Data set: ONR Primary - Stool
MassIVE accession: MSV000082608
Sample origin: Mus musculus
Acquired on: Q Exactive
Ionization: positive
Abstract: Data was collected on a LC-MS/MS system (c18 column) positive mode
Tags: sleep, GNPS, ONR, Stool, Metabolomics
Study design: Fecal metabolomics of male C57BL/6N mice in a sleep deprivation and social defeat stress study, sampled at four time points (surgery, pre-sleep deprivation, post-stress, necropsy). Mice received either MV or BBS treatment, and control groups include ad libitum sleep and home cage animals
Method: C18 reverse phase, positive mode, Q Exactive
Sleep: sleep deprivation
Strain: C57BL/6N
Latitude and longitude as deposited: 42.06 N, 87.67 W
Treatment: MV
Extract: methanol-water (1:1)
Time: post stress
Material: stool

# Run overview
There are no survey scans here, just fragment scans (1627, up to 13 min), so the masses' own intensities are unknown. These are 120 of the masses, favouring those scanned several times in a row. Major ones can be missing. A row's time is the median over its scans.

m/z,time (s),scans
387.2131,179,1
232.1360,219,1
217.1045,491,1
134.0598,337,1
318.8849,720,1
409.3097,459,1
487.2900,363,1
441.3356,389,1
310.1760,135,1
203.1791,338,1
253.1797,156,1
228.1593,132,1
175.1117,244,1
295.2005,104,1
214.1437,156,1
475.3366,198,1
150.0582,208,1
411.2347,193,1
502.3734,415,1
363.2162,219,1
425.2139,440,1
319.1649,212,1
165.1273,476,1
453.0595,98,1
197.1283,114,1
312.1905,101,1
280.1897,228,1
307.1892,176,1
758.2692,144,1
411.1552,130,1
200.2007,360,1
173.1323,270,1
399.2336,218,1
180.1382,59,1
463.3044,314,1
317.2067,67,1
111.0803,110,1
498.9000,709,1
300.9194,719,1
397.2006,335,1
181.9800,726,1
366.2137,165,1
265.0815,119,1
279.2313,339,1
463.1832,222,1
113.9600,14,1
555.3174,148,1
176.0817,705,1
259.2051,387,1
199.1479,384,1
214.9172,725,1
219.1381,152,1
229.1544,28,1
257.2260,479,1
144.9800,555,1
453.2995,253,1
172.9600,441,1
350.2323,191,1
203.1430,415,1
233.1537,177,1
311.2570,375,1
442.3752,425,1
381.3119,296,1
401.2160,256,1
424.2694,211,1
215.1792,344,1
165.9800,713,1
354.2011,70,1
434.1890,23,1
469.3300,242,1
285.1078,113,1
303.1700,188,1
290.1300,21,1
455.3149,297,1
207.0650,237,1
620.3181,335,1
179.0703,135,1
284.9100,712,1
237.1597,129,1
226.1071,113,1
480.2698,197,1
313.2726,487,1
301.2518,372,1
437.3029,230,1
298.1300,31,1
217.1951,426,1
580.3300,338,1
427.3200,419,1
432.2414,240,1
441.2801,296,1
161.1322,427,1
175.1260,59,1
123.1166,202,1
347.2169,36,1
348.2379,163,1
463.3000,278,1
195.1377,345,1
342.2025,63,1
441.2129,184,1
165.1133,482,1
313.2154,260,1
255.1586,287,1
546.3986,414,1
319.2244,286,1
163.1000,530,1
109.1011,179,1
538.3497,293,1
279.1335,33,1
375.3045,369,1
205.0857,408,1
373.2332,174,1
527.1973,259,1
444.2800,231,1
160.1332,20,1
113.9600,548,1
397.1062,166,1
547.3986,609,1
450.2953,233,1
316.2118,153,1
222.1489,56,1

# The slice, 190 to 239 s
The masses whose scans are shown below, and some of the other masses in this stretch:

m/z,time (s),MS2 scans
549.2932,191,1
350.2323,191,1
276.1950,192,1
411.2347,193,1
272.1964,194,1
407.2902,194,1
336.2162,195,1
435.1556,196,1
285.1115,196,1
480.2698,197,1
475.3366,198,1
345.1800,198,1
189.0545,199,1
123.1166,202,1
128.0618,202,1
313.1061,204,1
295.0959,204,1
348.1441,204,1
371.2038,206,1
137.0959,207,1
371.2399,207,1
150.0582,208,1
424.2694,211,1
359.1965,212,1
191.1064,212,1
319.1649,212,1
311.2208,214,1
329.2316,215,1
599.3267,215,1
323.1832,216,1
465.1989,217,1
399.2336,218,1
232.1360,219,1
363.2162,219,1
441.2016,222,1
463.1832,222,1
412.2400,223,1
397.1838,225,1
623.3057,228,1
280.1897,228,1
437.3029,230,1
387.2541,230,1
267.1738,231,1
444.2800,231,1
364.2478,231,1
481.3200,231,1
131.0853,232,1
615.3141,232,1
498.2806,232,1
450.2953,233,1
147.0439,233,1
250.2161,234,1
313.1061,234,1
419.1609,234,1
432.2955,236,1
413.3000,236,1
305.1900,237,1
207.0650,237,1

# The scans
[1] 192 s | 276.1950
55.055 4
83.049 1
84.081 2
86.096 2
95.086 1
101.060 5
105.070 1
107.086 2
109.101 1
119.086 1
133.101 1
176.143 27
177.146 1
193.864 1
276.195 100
The ion is C17H26NO2+. Estimated probability 0.99.
Peak formulas, by exact mass:
55.055: C4H7+
84.081: C5H10N+ (loss of C12H16O2)
86.096: C5H12N+ (loss of C12H14O2)
101.060: C5H9O2+ (loss of C12H17N)
105.070: C8H9+ (loss of C9H17NO2)
107.086: C8H11+ (loss of C9H15NO2)
133.101: C10H13+ (loss of C7H13NO2)
176.143: C12H18N+ (loss of C5H8O2)
276.195: C17H26NO2+ (precursor)

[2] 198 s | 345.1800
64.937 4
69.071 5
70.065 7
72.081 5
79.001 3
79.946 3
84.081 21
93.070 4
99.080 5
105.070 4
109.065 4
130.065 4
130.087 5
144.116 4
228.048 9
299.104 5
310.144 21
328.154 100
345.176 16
The ion is C19H25N2O4+. Estimated probability 0.99. Likely class: Phenanthrenes and derivatives.
Peak formulas, by exact mass:
69.071: C5H9+
70.065: C4H8N+
72.081: C4H10N+
84.081: C5H10N+
93.070: C7H9+
99.080: C6H11O+
105.070: C8H9+
109.065: C7H9O+
130.065: C9H8N+
130.087: C6H12NO2+
310.144: C19H20NO3+ (loss of H2O + NH3)
328.154: C19H22NO4+ (loss of NH3)

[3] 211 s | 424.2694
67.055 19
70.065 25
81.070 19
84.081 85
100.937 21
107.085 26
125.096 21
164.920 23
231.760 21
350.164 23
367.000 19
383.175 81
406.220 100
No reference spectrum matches. Formula: undetermined. Small ions: 125.096 C8H13O+, 107.085 C8H11+, 84.081 C5H10N+, 81.070 C6H9+, 70.065 C4H8N+, 67.055 C5H7+. Often a marker: 84.081 (lysine or pipecolate immonium), 70.065 (proline immonium); isomers are possible.

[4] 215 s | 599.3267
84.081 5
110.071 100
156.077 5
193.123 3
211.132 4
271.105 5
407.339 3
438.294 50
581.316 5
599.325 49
Formula C27H41F3N8O4 ([M+H]+), rings plus double bonds: 10. No structure assigned.
Peak formulas, by exact mass:
84.081: C5H10N+
110.071: C5H8N3+
211.132: C12H19O3+
438.294: C21H39F3N3O3+ (loss of C6H3N5O)
581.316: C27H40F3N8O3+ (loss of H2O)
599.325: C27H42F3N8O4+ (precursor)

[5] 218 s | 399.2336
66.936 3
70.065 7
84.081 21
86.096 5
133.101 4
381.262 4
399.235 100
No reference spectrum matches. Formula: undetermined. Small ions: 133.101 C10H13+, 86.096 C5H12N+, 84.081 C5H10N+, 70.065 C4H8N+. Often a marker: 86.096 (leucine or isoleucine immonium), 84.081 (lysine or pipecolate immonium), 70.065 (proline immonium); isomers are possible.

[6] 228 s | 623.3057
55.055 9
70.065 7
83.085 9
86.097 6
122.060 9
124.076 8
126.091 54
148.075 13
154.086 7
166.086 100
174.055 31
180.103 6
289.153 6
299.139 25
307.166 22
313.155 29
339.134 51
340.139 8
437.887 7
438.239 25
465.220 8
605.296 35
Ion C33H43N4O8+, likely [M+H]+ of C33H42N4O8; structure open. Estimated probability 0.91. Likely class: Tetrapyrroles and derivatives.
Peak formulas, by exact mass:
55.055: C4H7+
70.065: C4H8N+
83.085: C6H11+
86.097: C5H12N+
122.060: C7H8NO+
124.076: C7H10NO+
126.091: C7H12NO+
148.075: C9H10NO+
154.086: C8H12NO2+
166.086: C9H12NO2+
174.055: C10H8NO2+
180.103: C10H14NO2+
289.153: C16H21N2O3+
299.139: C17H19N2O3+
307.166: C16H23N2O4+
313.155: C18H21N2O3+
339.134: C19H19N2O4+
438.239: C25H32N3O4+ (loss of C8H11NO4)
605.296: C33H41N4O7+ (loss of H2O)

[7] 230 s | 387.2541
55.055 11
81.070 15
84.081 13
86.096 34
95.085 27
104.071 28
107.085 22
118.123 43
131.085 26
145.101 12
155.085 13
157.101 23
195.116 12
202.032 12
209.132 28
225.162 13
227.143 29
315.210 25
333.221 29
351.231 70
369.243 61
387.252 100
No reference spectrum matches. Formula: undetermined. Neutral losses: H2O to 369.243. Small ions: 157.101 C12H13+, 155.085 C12H11+, 145.101 C11H13+, 131.085 C10H11+, 118.123 C6H16NO+, 107.085 C8H11+, 104.071 C4H10NO2+, 95.085 C7H11+, 86.096 C5H12N+, 84.081 C5H10N+, 81.070 C6H9+, 55.055 C4H7+. Often a marker: 86.096 (leucine or isoleucine immonium), 84.081 (lysine or pipecolate immonium); isomers are possible.

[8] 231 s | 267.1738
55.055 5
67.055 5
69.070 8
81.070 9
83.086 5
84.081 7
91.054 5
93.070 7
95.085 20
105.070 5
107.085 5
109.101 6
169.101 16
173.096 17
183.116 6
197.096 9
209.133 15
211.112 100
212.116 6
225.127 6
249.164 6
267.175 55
[M+H-H2O]+ of C19H24O2; best candidate, uncertain: Methyltrienolone, CC1(O)CCC2C3CCC4=CC(=O)CCC4=C3C=CC21C. Estimated probability 0.66.
Peak formulas, by exact mass:
55.055: C4H7+
67.055: C5H7+
69.070: C5H9+ (loss of C14H14O)
81.070: C6H9+ (loss of C13H14O)
83.086: C6H11+ (loss of C13H12O)
91.054: C7H7+ (loss of C12H16O)
93.070: C7H9+ (loss of C12H14O)
95.085: C7H11+ (loss of C12H12O)
105.070: C8H9+ (loss of C11H14O)
107.085: C8H11+ (loss of C11H12O)
109.101: C8H13+ (loss of C11H10O)
169.101: C13H13+ (loss of C6H10O)
173.096: C12H13O+ (loss of C7H10)
183.116: C14H15+ (loss of C5H8O)
197.096: C14H13O+ (loss of C5H10)
209.133: C16H17+ (loss of C3H6O)
211.112: C15H15O+ (loss of C4H8)
225.127: C16H17O+ (loss of C3H6)
249.164: C19H21+ (loss of H2O)
267.175: C19H23O+ (precursor)
Chance of each structure for C19H24O2 [M+H-H2O]+:
Methyltrienolone, CC1(O)CCC2C3CCC4=CC(=O)CCC4=C3C=CC21C (0.66)
not listed (0.34)

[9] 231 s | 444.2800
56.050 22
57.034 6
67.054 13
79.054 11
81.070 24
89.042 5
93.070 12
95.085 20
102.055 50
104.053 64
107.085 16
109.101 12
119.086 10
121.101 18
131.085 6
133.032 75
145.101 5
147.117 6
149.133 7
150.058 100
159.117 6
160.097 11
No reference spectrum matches. Formula: undetermined. Small ions: 160.097 C7H14NO3+, 159.117 C12H15+, 149.133 C11H17+, 147.117 C11H15+, 145.101 C11H13+, 131.085 C10H11+, 121.101 C9H13+, 119.086 C9H11+, 109.101 C8H13+, 107.085 C8H11+, 102.055 C4H8NO2+, 95.085 C7H11+, 93.070 C7H9+, 81.070 C6H9+, 79.054 C6H7+, 67.054 C5H7+, 57.034 C3H5O+, 56.050 C3H6N+.

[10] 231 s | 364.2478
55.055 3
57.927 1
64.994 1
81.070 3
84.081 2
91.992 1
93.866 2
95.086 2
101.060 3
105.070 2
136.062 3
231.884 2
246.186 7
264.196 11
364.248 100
Ion C21H34NO4+, likely [M+H]+ of C21H33NO4; structure open. Estimated probability 0.80.
Peak formulas, by exact mass:
55.055: C4H7+
81.070: C6H9+
84.081: C5H10N+
95.086: C7H11+
101.060: C5H9O2+
105.070: C8H9+
246.186: C16H24NO+ (loss of C5H10O3)
264.196: C16H26NO2+ (loss of C5H8O2)
364.248: C21H34NO4+ (precursor)

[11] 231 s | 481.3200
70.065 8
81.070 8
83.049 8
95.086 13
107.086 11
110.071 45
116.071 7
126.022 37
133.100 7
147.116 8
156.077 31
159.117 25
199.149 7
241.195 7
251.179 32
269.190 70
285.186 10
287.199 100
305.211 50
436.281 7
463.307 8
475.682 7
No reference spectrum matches. Ranked ion formulas (unconfirmed): C25H45N4O3S+ 0.37. Small ions: 159.117 C12H15+, 147.116 C11H15+, 116.071 C5H10NO2+, 110.071 C5H8N3+, 107.086 C8H11+, 95.086 C7H11+, 83.049 C5H7O+, 81.070 C6H9+, 70.065 C4H8N+. Often a marker: 110.071 (histidine immonium); isomers are possible.

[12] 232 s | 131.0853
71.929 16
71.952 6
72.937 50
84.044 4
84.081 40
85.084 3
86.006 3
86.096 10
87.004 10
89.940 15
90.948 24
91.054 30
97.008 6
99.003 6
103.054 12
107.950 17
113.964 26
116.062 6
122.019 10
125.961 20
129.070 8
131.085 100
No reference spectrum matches. Formula: undetermined. Neutral losses: C2H4 to 103.054. Small ions: 129.070 C10H9+, 103.054 C8H7+, 91.054 C7H7+. Often a marker: 91.054 (benzyl or tropylium); isomers are possible.

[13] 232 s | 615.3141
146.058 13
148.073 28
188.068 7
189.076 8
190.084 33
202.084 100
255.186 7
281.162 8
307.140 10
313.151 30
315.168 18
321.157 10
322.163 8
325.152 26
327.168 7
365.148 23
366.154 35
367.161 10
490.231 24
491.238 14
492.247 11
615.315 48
[M+Na]+ of C33H44N4O6; best candidate, uncertain: Urobilinogen, CCC1=C(C)C(Cc2[nH]c(Cc3[nH]c(CC4NC(=O)C(C)=C4CC)c(C)c3CCC(=O)O)c(CCC(=O)O)c2C)NC1=O. Estimated probability 0.64. Likely class: Tetrapyrroles and derivatives.
Peak formulas, by exact mass:
146.058: C7H9NNaO+
148.073: C7H11NNaO+
188.068: C9H11NNaO2+
190.084: C9H13NNaO2+
202.084: C10H13NNaO2+
255.186: C17H23N2+
281.162: C16H22N2NaO+
315.168: C16H24N2NaO3+
325.152: C17H22N2NaO3+
327.168: C17H24N2NaO3+
365.148: C19H22N2NaO4+
367.161: C16H23N4O6+
490.231: C26H33N3NaO5+ (loss of C7H11NO)
615.315: C33H44N4NaO6+ (precursor)
Chance of each structure for C33H44N4O6 [M+Na]+:
Urobilinogen, CCC1=C(C)C(Cc2[nH]c(Cc3[nH]c(CC4NC(=O)C(C)=C4CC)c(C)c3CCC(=O)O)c(CCC(=O)O)c2C)NC1=O (0.64)
CCC1=C(C)C(Cc2[nH]c(Cc3[nH]c(CC4NC(=O)C(CC)=C4C)c(C)c3CCC(=O)O)c(CCC(=O)O)c2C)NC1=O (0.04)
not listed (0.32)

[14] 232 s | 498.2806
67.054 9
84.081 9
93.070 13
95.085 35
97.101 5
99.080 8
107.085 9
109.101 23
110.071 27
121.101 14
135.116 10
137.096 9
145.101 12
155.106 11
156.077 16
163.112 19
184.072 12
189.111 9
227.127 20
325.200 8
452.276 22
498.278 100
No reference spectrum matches. Ranked ion formulas (unconfirmed): C24H40N3O8+ 0.67. If right, neutral C24H39N3O8, [M+H]+. Under C24H40N3O8+: assigned product ions: 452.276 C23H38N3O6+, 325.200 C18H29O5+, 227.127 C12H19O4+, 163.112 C11H15O+, 156.077 C6H10N3O2+, 155.106 C9H15O2+, 145.101 C11H13+, 137.096 C9H13O+, 135.116 C10H15+, 121.101 C9H13+, 110.071 C5H8N3+, 109.101 C8H13+, 107.085 C8H11+, 99.080 C6H11O+, 97.101 C7H13+, 95.085 C7H11+, 93.070 C7H9+, 84.081 C5H10N+, 67.054 C5H7+. Neutral losses: CH2O2 to 452.276.

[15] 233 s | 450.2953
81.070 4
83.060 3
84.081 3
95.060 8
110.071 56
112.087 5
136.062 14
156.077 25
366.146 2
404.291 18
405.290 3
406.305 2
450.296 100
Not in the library, but it fragments like FA 18:2 amide of histidine offset by +31.9898 = +O2. Ion C24H40N3O5+, neutral C24H39N3O5. The link is tentative.
Peak formulas, by exact mass:
81.070: C6H9+
83.060: C4H7N2+
95.060: C5H7N2+
110.071: C5H8N3+
112.087: C5H10N3+
156.077: C6H10N3O2+
404.291: C23H38N3O3+ (loss of CH2O2)
450.296: C24H40N3O5+ (precursor)

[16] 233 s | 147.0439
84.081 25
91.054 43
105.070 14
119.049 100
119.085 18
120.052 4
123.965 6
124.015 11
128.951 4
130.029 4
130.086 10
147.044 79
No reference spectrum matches. Formula: undetermined. Neutral losses: CO to 119.049. Small ions: 91.054 C7H7+, 84.081 C5H10N+. Often a marker: 91.054 (benzyl or tropylium), 84.081 (lysine or pipecolate immonium); isomers are possible.

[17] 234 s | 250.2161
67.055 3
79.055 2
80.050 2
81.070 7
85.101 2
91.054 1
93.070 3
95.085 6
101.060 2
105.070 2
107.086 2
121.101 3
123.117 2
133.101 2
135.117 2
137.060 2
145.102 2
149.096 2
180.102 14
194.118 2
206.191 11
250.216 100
Tentative composition C16H28NO+. Estimated probability 0.80.
Peak formulas, by exact mass:
67.055: C5H7+ (loss of C11H21NO)
79.055: C6H7+ (loss of C10H21NO)
80.050: C5H6N+ (loss of C11H22O)
81.070: C6H9+ (loss of C10H19NO)
85.101: C6H13+ (loss of C10H15NO)
91.054: C7H7+ (loss of C9H21NO)
93.070: C7H9+ (loss of C9H19NO)
95.085: C7H11+ (loss of C9H17NO)
105.070: C8H9+ (loss of C8H19NO)
107.086: C8H11+ (loss of C8H17NO)
121.101: C9H13+ (loss of C7H15NO)
123.117: C9H15+ (loss of C7H13NO)
133.101: C10H13+ (loss of C6H15NO)
135.117: C10H15+ (loss of C6H13NO)
149.096: C10H13O+ (loss of C6H15N)
206.191: C14H24N+ (loss of C2H4O)
250.216: C16H28NO+ (precursor)
Chance of each structure for C16H27NO [M+H]+:
CC1CCC2C1C1C(CCC2(C)NC=O)C1(C)C (0.06)
CC(C)C1CC2(C)C3CCC(C)(CC13)C2NC=O (0.05)
1-formamido-abeo-pupukeanane, CC(C)C1CC2(C)C3CCC(C)(NC=O)C2CC13 (0.05)
not listed (0.84)

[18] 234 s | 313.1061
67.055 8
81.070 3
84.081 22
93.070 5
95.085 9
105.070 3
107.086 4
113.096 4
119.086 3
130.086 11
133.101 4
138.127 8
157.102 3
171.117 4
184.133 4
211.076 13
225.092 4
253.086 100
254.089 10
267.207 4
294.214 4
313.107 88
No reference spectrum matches. Formula: undetermined. Neutral losses: C2H4O2 to 253.086. Small ions: 138.127 C9H16N+, 130.086 C6H12NO2+, 95.085 C7H11+, 84.081 C5H10N+, 67.055 C5H7+. Often a marker: 84.081 (lysine or pipecolate immonium); isomers are possible.

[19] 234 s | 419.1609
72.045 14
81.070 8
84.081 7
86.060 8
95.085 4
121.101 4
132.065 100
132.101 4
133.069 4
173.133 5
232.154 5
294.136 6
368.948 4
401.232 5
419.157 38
Ion C19H28N2NaO5S+, likely [M+Na]+ of C19H28N2O5S; structure open. This scan alone may not settle the call. Estimated probability 0.86.
Peak formulas, by exact mass:
72.045: C3H6NO+
81.070: C6H9+
84.081: C5H10N+
86.060: C4H8NO+
95.085: C7H11+
132.065: C5H10NO3+
132.101: C6H14NO2+
173.133: C13H17+
232.154: C11H22NO4+ (loss of C8H6NNaOS)
294.136: C12H24NO5S+ (loss of C7H4NNa)
419.157: C19H28N2NaO5S+ (precursor)
Chance of each structure for C19H28N2O5S [M+Na]+:
CC(C)(CO)C(O)C(=O)NCCC(=O)NCCSC(=O)Cc1ccccc1 (in silico) (0.17)
not listed (0.83)

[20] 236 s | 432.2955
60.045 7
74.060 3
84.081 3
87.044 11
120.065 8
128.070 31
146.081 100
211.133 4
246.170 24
Tentative composition C22H42NO7+. This scan alone may not settle the call. Estimated probability 0.74.
Peak formulas, by exact mass:
60.045: C2H6NO+
87.044: C4H7O2+
120.065: C4H10NO3+
128.070: C6H10NO2+
146.081: C6H12NO3+
211.133: C12H19O3+
246.170: C12H24NO4+ (loss of C10H18O3)

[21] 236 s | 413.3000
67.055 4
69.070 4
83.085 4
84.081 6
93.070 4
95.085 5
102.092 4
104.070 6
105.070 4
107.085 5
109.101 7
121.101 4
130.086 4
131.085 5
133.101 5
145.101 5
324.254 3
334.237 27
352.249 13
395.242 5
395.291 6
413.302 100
Tentative composition C22H41N2O5+. This scan alone may not settle the call. Estimated probability 0.79.
Peak formulas, by exact mass:
67.055: C5H7+
69.070: C5H9+
83.085: C6H11+
84.081: C5H10N+
93.070: C7H9+
95.085: C7H11+
102.092: C5H12NO+
104.070: C4H10NO2+
105.070: C8H9+
107.085: C8H11+
109.101: C8H13+
121.101: C9H13+
130.086: C6H12NO2+
131.085: C10H11+
133.101: C10H13+
145.101: C11H13+
324.254: C19H34NO3+ (loss of C3H7NO2)
334.237: C20H32NO3+
352.249: C20H34NO4+ (loss of C2H7NO)
395.291: C22H39N2O4+ (loss of H2O)
413.302: C22H41N2O5+ (precursor)

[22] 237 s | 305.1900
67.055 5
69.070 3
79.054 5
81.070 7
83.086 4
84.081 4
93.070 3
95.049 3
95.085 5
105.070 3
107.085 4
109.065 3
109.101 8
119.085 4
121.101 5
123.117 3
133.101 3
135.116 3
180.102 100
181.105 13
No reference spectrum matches. Formula: undetermined. Small ions: 109.101 C8H13+, 95.085 C7H11+, 81.070 C6H9+.

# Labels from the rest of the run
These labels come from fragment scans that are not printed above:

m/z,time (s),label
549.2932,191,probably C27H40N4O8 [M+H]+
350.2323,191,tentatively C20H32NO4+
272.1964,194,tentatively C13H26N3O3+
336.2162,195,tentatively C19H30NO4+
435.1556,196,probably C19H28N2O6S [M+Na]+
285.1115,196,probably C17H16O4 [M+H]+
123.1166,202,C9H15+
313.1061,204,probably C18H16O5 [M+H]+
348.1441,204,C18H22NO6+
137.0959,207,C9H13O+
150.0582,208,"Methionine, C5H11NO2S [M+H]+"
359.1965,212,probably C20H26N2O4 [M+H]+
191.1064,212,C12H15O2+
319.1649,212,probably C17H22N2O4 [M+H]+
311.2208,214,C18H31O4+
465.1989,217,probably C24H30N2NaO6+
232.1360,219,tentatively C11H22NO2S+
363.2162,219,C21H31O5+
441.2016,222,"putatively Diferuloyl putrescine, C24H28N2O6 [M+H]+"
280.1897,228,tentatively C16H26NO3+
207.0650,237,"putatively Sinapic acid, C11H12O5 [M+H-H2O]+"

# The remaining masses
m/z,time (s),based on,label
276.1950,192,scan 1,C17H26NO2+
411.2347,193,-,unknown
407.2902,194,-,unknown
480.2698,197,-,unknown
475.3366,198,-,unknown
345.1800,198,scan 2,C19H25N2O4+
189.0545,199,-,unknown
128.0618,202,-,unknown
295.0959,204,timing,probably [M+H-H2O]+ of the molecule that gives 313.1061 (C18H16O5)
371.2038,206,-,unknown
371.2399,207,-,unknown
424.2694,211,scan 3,unknown
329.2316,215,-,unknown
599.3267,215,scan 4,probably C27H41F3N8O4 [M+H]+
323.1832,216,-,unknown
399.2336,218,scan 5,unknown
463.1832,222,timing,probably [M+Na]+ of the molecule that gives 441.2016 (putatively Diferuloyl putrescine)
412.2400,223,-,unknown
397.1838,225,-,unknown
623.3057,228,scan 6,probably C33H42N4O8 [M+H]+
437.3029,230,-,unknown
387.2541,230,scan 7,unknown
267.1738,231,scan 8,"tentatively Methyltrienolone, C19H24O2 [M+H-H2O]+"
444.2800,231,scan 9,unknown
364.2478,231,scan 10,probably C21H33NO4 [M+H]+
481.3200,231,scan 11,unknown
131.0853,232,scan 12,unknown
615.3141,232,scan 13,"tentatively Urobilinogen, C33H44N4O6 [M+Na]+"
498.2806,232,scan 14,unknown
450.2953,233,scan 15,C24H40N3O5+
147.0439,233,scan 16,unknown
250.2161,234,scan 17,tentatively C16H28NO+
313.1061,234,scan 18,unknown
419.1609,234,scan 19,probably C19H28N2O5S [M+Na]+
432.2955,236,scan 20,tentatively C22H42NO7+
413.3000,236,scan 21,tentatively C22H41N2O5+
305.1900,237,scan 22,unknown

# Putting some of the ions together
- At 204 s, 2 masses probably come from one molecule, C18H16O5: 313.1061 [M+H]+ and 295.0959 [M+H-H2O]+.
- At 222 s, 2 masses probably come from one molecule, putatively Diferuloyl putrescine (C24H28N2O6): 441.2016 [M+H]+ and 463.1832 [M+Na]+.